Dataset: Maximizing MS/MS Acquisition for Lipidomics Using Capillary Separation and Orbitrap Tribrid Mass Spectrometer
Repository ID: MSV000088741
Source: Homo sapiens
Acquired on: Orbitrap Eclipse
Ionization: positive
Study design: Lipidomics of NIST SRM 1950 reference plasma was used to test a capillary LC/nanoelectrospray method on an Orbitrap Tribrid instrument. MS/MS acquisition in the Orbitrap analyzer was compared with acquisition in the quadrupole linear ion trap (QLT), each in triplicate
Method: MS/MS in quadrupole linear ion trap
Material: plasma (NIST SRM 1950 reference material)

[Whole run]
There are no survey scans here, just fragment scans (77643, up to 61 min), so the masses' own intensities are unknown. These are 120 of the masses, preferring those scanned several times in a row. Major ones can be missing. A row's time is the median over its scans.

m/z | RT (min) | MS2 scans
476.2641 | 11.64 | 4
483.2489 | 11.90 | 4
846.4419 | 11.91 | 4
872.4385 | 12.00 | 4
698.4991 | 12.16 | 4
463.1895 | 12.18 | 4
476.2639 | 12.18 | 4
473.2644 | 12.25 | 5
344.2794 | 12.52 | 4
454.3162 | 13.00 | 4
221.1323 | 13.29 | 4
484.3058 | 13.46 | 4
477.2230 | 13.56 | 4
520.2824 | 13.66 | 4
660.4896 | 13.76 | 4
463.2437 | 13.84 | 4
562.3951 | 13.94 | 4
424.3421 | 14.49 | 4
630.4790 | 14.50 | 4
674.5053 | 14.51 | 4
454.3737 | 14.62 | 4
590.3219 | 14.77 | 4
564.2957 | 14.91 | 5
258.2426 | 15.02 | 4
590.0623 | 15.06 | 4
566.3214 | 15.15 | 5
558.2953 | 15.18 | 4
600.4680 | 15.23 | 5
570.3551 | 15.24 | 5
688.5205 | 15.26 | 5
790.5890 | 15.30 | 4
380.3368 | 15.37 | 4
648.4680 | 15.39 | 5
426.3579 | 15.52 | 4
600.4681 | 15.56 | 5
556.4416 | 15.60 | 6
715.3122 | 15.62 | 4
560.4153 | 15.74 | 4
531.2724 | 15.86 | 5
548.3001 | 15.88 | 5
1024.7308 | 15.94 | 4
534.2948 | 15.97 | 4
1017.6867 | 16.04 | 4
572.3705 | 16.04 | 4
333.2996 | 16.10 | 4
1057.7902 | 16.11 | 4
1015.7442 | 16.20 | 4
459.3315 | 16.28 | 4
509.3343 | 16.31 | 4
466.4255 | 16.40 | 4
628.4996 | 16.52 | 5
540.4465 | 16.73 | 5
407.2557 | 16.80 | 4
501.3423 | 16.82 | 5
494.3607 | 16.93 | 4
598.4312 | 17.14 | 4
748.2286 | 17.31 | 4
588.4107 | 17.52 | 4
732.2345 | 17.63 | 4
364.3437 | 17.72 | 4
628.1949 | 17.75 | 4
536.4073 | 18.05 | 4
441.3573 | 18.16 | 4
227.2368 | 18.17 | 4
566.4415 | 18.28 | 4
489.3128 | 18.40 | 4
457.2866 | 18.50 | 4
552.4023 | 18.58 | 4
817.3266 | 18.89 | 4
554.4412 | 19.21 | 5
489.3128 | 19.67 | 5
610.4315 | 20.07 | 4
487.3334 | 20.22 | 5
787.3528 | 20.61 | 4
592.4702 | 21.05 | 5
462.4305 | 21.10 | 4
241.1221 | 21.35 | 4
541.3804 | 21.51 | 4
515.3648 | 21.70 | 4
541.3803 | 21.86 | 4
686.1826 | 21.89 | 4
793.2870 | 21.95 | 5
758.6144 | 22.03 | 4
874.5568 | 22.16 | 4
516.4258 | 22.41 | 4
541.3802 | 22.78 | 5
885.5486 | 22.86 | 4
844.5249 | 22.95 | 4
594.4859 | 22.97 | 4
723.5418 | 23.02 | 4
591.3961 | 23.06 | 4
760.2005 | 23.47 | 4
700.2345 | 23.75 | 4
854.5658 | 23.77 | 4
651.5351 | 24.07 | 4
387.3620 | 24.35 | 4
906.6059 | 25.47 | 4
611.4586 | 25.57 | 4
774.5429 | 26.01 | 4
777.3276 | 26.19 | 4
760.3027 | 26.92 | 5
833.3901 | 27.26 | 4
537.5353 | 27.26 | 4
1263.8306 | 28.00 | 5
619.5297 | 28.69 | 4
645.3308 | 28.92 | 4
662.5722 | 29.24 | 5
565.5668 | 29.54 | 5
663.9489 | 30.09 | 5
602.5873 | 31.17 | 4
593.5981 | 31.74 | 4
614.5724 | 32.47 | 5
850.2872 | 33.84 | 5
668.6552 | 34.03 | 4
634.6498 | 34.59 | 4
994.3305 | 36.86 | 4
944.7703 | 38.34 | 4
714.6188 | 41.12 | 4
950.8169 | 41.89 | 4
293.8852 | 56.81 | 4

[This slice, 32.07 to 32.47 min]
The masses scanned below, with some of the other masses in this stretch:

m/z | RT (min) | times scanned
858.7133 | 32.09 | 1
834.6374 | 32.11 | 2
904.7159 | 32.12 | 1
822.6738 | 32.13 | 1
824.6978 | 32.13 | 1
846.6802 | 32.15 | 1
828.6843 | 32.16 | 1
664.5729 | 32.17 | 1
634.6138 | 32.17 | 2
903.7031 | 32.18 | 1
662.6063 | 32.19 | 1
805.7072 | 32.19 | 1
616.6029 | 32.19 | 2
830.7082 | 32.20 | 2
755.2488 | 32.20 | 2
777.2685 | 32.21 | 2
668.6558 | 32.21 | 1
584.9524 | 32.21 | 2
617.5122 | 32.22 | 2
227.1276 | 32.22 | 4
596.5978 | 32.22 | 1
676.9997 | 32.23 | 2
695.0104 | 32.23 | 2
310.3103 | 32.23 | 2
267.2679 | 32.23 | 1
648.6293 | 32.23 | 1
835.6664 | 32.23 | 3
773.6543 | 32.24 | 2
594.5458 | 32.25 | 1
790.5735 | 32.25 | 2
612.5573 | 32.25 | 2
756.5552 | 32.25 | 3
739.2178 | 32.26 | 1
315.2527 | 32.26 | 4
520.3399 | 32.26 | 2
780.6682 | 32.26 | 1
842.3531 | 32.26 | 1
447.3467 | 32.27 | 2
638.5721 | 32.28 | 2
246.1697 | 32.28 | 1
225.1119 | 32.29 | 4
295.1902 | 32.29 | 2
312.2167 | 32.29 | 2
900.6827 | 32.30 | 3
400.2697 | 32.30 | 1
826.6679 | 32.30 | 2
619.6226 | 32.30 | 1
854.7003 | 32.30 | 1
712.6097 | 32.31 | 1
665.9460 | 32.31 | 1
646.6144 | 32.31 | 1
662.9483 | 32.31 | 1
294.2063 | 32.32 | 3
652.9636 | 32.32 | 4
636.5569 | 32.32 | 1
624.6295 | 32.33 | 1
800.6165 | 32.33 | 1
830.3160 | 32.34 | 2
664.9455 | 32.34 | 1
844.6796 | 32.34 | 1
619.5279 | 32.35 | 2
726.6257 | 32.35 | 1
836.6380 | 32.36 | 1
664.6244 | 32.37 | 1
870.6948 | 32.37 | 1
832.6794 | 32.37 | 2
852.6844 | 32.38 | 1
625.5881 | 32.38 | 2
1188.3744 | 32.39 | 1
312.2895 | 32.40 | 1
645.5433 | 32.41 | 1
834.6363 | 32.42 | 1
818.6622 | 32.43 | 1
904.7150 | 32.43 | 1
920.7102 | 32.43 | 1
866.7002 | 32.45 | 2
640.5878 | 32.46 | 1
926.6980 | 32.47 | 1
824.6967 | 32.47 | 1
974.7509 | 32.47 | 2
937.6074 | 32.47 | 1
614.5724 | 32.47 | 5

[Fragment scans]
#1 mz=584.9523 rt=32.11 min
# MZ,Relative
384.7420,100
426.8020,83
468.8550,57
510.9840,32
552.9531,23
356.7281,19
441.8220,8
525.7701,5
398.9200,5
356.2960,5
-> Likely inorganic or metal-containing ion. Confidence 0.65.

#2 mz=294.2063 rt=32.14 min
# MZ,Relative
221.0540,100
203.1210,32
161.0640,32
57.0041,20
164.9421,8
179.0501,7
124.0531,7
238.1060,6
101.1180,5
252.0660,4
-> Tentative composition C17H28NO3+. Much of the strong signal is not assigned to this ion.

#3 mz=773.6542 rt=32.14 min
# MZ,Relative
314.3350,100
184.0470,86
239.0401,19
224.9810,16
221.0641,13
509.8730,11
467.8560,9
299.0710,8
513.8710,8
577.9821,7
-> Tentative composition C44H90N2O6P+. This scan alone may not settle the call. Much of the strong signal is not assigned to this ion.

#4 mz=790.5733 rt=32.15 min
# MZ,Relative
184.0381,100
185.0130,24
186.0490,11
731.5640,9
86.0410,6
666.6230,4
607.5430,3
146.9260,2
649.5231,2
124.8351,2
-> Tentative composition C44H82NNaO7P+. This ion alone may not settle the call. Confidence 0.73.
Annotated peaks: 184.0381: C11H6NO2+

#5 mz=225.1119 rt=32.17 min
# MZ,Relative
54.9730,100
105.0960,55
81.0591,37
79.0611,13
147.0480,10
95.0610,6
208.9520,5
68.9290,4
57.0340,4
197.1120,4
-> The ion is C12H17O4+. This scan alone may not settle the call.

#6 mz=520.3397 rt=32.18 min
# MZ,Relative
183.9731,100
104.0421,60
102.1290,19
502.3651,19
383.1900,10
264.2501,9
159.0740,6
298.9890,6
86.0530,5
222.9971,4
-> The ion is C26H51NO7P+. This scan alone may not settle the call. Much of the strong signal is not assigned to this ion.

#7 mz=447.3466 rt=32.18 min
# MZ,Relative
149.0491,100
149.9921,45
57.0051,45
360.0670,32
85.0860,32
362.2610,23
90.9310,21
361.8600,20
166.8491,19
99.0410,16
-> Tentative composition C28H47O4+. Much of the strong signal is not assigned to this ion.

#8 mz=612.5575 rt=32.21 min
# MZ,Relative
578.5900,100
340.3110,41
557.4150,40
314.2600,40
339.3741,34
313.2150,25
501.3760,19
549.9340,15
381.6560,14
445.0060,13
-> Tentative composition C37H74NO5+. This scan alone may not settle the call. Much of the strong signal is not assigned to this ion.

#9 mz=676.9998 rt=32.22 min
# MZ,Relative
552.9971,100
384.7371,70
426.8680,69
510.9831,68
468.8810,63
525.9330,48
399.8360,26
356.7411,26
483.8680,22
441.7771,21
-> Likely inorganic or metal-containing ion. Confidence 0.65.

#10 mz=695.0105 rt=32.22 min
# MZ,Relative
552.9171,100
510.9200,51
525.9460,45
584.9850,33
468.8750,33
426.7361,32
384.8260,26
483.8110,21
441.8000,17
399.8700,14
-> Likely inorganic or metal-containing ion. Confidence 0.65.

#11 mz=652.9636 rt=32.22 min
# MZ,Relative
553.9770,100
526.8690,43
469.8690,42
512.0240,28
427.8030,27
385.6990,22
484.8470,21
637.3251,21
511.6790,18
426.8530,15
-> Likely inorganic or metal-containing ion. Confidence 0.65.

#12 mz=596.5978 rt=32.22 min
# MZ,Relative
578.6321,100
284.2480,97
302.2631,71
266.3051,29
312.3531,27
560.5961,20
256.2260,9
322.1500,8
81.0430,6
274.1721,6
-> Tentative composition C38H78NO3+.

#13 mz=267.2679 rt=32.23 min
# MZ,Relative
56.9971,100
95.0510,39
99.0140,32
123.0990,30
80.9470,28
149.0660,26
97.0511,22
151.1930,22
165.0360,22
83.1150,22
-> No confident match or formula.

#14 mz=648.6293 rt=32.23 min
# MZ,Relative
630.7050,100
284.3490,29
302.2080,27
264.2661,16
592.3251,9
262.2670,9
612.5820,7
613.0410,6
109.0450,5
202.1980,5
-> Tentative composition C42H82NO3+. Much of the strong signal is not assigned to this ion.

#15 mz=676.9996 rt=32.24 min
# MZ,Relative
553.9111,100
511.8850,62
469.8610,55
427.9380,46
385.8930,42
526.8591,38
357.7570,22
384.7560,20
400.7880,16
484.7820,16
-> Likely inorganic or metal-containing ion. Confidence 0.65.

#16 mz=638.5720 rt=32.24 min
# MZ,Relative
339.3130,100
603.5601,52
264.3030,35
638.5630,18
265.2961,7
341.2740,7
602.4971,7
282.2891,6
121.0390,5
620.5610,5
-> A weak lead: Cer 39:2;O4, C39H75NO5, [M+H]+. Confidence 0.57.
Annotated peaks: 620.5610: C39H74NO4+ (loss of H2O); 638.5630: C39H76NO5+ (precursor)

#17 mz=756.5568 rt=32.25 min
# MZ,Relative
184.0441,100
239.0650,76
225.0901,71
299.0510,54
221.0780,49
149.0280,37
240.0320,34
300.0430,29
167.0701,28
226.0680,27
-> Tentative composition C42H79NO8P+. This scan alone may not settle the call.

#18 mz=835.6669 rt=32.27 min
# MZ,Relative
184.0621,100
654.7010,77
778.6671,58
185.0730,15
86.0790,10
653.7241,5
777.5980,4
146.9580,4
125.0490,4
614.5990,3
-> C47H93N2NaO6P+; most likely C47H93N2O6P as [M+Na]+. No structure assigned. Confidence 0.87. Likely class: Sphingolipids. This scan alone may not settle the call.
Annotated peaks: 146.9580: C2N2O4P+

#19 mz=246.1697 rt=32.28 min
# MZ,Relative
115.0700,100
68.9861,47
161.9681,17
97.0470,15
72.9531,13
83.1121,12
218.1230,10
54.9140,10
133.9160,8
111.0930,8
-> Tentative composition C12H24NO4+. Much of the strong signal is not assigned to this ion.

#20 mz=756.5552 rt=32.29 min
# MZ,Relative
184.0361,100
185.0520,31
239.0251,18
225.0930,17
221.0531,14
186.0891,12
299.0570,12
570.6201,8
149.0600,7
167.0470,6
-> A weak lead: PC 34:3, C42H78NO8P, [M+H]+. This scan alone may not settle the call. Confidence 0.59.
Annotated peaks: 149.0600: C9H9O2+; 167.0470: C5H12O4P+; 184.0361: C4H11NO5P+; 186.0891: C5H17NO4P+

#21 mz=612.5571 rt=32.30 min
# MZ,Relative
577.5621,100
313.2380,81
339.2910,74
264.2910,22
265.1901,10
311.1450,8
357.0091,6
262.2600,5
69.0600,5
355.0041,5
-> Tentative composition C37H74NO5+.

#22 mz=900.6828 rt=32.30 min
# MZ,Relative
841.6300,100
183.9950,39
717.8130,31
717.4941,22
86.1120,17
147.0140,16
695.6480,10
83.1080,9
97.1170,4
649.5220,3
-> A weak lead: PC O-44:5, C52H96NO7P, [M+Na]+. This ion alone may not settle the call. Confidence 0.70.
Annotated peaks: 695.6480: C51H83+; 841.6300: C49H89NNaO6P+•

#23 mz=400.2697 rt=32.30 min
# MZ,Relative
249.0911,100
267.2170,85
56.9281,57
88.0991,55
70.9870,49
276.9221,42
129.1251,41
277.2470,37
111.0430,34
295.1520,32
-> Tentative composition C21H38NO6+. This scan alone may not settle the call. Much of the strong signal is not assigned to this ion.

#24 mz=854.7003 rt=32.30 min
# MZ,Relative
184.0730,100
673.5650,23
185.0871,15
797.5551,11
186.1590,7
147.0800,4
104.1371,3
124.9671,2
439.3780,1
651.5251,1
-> Lipid: PC O-42:3 (C50H96NO7P, [M+H]+).
Annotated peaks: 147.0800: C10H11O+; 184.0730: C5H15NO4P+

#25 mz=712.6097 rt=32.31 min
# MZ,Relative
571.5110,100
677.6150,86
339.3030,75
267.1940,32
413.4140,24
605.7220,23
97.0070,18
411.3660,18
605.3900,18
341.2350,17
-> Not annotated.

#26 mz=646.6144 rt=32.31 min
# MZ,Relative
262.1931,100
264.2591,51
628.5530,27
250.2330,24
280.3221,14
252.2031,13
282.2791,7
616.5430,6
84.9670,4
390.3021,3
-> Tentative composition C42H80NO3+. This scan alone may not settle the call.

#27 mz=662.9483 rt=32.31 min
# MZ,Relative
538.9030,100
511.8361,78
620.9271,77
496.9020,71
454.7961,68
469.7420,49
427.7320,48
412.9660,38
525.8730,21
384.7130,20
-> Likely inorganic or metal-containing ion. Confidence 0.65.

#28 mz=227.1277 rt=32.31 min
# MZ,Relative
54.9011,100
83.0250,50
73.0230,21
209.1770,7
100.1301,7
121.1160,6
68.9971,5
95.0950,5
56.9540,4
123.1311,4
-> The ion is C12H19O4+. This scan alone may not settle the call. Much of the strong signal is not assigned to this ion.

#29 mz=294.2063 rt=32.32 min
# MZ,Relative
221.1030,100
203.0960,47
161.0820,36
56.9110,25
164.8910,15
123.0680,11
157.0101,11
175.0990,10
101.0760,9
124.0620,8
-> C17H28NO3+; most likely C17H27NO3 as [M+H]+. No structure assigned.

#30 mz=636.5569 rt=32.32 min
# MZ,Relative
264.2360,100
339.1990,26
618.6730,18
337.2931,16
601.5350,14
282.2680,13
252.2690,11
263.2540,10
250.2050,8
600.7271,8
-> Tentative composition C39H74NO5+. Much of the strong signal is not assigned to this ion.

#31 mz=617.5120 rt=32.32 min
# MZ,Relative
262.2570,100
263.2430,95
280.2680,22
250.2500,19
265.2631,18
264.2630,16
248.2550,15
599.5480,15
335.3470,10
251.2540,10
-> Tentative composition C37H70NaO5+. This ion alone may not settle the call. Much of the strong signal is not assigned to this ion.

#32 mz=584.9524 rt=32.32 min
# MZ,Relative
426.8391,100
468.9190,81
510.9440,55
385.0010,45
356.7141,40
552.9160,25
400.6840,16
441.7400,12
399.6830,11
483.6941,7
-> Likely inorganic or metal-containing ion. Confidence 0.65.

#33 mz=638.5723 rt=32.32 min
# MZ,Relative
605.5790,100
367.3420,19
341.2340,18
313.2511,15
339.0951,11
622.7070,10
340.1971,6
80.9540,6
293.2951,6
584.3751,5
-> Tentative composition C39H76NO5+.

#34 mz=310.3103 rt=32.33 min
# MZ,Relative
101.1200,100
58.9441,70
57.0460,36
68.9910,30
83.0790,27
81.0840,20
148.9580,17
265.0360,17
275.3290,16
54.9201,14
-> Tentative composition C20H40NO+. Much of the strong signal is not assigned to this ion.

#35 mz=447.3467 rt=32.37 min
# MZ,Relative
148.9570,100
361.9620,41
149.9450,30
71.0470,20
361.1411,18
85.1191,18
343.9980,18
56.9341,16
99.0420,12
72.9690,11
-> Tentative composition C28H47O4+. Much of the strong signal is not assigned to this ion.

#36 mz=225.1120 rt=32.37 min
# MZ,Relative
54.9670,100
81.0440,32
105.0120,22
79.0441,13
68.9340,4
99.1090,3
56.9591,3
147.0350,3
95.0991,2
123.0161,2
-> The ion is C12H17O4+. This scan alone may not settle the call. Much of the strong signal is not assigned to this ion.

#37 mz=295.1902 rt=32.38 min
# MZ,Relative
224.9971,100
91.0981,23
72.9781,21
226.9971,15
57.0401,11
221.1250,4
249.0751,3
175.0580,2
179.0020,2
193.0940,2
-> Likely siloxane background ion. This scan alone may not settle the call. Confidence 0.93.

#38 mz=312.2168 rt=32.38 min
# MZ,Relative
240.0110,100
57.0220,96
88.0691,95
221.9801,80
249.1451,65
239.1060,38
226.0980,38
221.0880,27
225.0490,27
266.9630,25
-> Tentative composition C17H30NO4+.

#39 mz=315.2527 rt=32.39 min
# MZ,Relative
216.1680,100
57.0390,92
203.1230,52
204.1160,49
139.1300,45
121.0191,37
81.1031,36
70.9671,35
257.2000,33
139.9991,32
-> Tentative composition C18H35O4+. Much of the strong signal is not assigned to this ion.

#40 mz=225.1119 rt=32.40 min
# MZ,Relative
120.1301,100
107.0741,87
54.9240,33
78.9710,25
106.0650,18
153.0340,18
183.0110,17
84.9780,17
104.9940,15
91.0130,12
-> The ion is C12H17O4+. This scan alone may not settle the call. Much of the strong signal is not assigned to this ion.

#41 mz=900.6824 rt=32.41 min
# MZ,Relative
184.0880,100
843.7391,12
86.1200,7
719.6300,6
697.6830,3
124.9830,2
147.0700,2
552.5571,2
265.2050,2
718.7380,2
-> A weak lead: PC O-44:5, C52H96NO7P, [M+Na]+. This ion alone may not settle the call. Confidence 0.68.

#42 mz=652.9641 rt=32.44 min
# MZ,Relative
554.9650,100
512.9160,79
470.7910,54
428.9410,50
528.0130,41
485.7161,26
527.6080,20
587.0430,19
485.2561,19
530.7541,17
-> Likely inorganic or metal-containing ion. Confidence 0.65.

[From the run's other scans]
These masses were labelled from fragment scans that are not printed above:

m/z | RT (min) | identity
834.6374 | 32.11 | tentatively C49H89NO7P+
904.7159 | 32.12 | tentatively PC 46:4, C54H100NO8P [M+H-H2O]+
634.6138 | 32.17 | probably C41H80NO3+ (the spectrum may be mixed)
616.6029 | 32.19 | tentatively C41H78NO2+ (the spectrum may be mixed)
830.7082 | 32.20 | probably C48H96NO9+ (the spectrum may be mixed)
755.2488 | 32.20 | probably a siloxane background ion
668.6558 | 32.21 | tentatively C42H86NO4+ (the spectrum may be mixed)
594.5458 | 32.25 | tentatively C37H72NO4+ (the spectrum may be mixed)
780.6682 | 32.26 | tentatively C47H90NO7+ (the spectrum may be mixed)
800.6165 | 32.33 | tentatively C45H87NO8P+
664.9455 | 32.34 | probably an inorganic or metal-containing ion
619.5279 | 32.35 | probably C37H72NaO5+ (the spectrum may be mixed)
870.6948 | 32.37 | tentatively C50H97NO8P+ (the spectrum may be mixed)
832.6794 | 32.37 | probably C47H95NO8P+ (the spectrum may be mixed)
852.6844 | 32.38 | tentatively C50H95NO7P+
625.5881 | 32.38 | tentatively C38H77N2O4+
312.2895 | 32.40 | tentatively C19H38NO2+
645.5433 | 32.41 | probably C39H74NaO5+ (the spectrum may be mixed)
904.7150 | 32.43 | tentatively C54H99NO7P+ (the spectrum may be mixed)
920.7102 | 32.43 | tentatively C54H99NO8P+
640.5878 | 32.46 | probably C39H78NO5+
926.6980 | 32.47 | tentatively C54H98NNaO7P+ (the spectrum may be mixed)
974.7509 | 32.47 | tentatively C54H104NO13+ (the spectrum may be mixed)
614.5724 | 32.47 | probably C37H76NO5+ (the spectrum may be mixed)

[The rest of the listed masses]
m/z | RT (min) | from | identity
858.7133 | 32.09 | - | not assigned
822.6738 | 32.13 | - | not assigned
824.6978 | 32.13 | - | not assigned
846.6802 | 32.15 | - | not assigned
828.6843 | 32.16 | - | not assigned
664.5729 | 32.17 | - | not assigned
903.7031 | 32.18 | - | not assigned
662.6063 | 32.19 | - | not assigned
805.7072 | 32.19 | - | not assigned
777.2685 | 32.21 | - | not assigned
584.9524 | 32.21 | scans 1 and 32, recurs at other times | probably an inorganic or metal-containing ion (perhaps background, or a peak's tail)
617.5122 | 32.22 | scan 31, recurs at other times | tentatively C37H70NaO5+ (the spectrum may be mixed) (perhaps background, or a peak's tail)
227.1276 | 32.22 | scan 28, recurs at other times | probably C12H19O4+ (the spectrum may be mixed) (perhaps background, or a peak's tail)
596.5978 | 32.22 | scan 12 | tentatively C38H78NO3+
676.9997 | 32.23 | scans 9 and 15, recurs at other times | probably an inorganic or metal-containing ion (perhaps background, or a peak's tail)
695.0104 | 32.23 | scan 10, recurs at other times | probably an inorganic or metal-containing ion (perhaps background, or a peak's tail)
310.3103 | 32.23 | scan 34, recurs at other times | tentatively C20H40NO+ (the spectrum may be mixed) (perhaps background, or a peak's tail)
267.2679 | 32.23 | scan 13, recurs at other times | not assigned (perhaps background, or a peak's tail)
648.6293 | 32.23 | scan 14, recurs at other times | tentatively C42H82NO3+ (the spectrum may be mixed) (perhaps background, or a peak's tail)
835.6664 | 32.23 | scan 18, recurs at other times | probably C47H93N2O6P [M+Na]+ (perhaps background, or a peak's tail)
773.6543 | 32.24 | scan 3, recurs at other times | tentatively C44H90N2O6P+ (the spectrum may be mixed) (perhaps background, or a peak's tail)
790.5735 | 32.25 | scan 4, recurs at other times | tentatively C44H82NNaO7P+ (perhaps background, or a peak's tail)
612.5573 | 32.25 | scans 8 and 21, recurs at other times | tentatively C37H74NO5+ (the spectrum may be mixed) (perhaps background, or a peak's tail)
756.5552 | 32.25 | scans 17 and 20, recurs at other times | tentatively PC 34:3, C42H78NO8P [M+H]+ (perhaps background, or a peak's tail)
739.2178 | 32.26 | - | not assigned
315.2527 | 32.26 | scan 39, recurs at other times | tentatively C18H35O4+ (the spectrum may be mixed) (perhaps background, or a peak's tail)
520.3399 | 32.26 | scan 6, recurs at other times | probably C26H51NO7P+ (the spectrum may be mixed) (perhaps background, or a peak's tail)
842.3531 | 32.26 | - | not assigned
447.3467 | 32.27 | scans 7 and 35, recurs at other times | tentatively C28H47O4+ (the spectrum may be mixed) (perhaps background, or a peak's tail)
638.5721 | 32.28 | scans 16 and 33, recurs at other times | tentatively Cer 39:2;O4, C39H75NO5 [M+H]+ (perhaps background, or a peak's tail)
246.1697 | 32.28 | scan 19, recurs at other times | tentatively C12H24NO4+ (the spectrum may be mixed) (perhaps background, or a peak's tail)
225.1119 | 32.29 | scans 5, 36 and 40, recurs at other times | probably C12H17O4+ (perhaps background, or a peak's tail)
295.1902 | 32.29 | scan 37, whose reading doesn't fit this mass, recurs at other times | not assigned (perhaps background, or a peak's tail)
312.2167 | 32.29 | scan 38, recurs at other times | tentatively C17H30NO4+ (perhaps background, or a peak's tail)
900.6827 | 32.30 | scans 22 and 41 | tentatively PC O-44:5, C52H96NO7P [M+Na]+
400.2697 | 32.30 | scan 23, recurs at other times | tentatively C21H38NO6+ (the spectrum may be mixed) (perhaps background, or a peak's tail)
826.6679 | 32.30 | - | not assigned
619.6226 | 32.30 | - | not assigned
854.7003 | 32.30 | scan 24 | PC O-42:3, C50H96NO7P [M+H]+
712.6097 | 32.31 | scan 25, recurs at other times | not assigned (perhaps background, or a peak's tail)
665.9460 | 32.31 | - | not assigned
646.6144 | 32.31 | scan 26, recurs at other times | tentatively C42H80NO3+ (perhaps background, or a peak's tail)
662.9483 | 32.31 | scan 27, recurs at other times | probably an inorganic or metal-containing ion (perhaps background, or a peak's tail)
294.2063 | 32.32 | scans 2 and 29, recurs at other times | probably C17H27NO3 [M+H]+ (perhaps background, or a peak's tail)
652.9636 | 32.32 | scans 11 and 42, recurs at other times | probably an inorganic or metal-containing ion (perhaps background, or a peak's tail)
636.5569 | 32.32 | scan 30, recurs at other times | tentatively C39H74NO5+ (the spectrum may be mixed) (perhaps background, or a peak's tail)
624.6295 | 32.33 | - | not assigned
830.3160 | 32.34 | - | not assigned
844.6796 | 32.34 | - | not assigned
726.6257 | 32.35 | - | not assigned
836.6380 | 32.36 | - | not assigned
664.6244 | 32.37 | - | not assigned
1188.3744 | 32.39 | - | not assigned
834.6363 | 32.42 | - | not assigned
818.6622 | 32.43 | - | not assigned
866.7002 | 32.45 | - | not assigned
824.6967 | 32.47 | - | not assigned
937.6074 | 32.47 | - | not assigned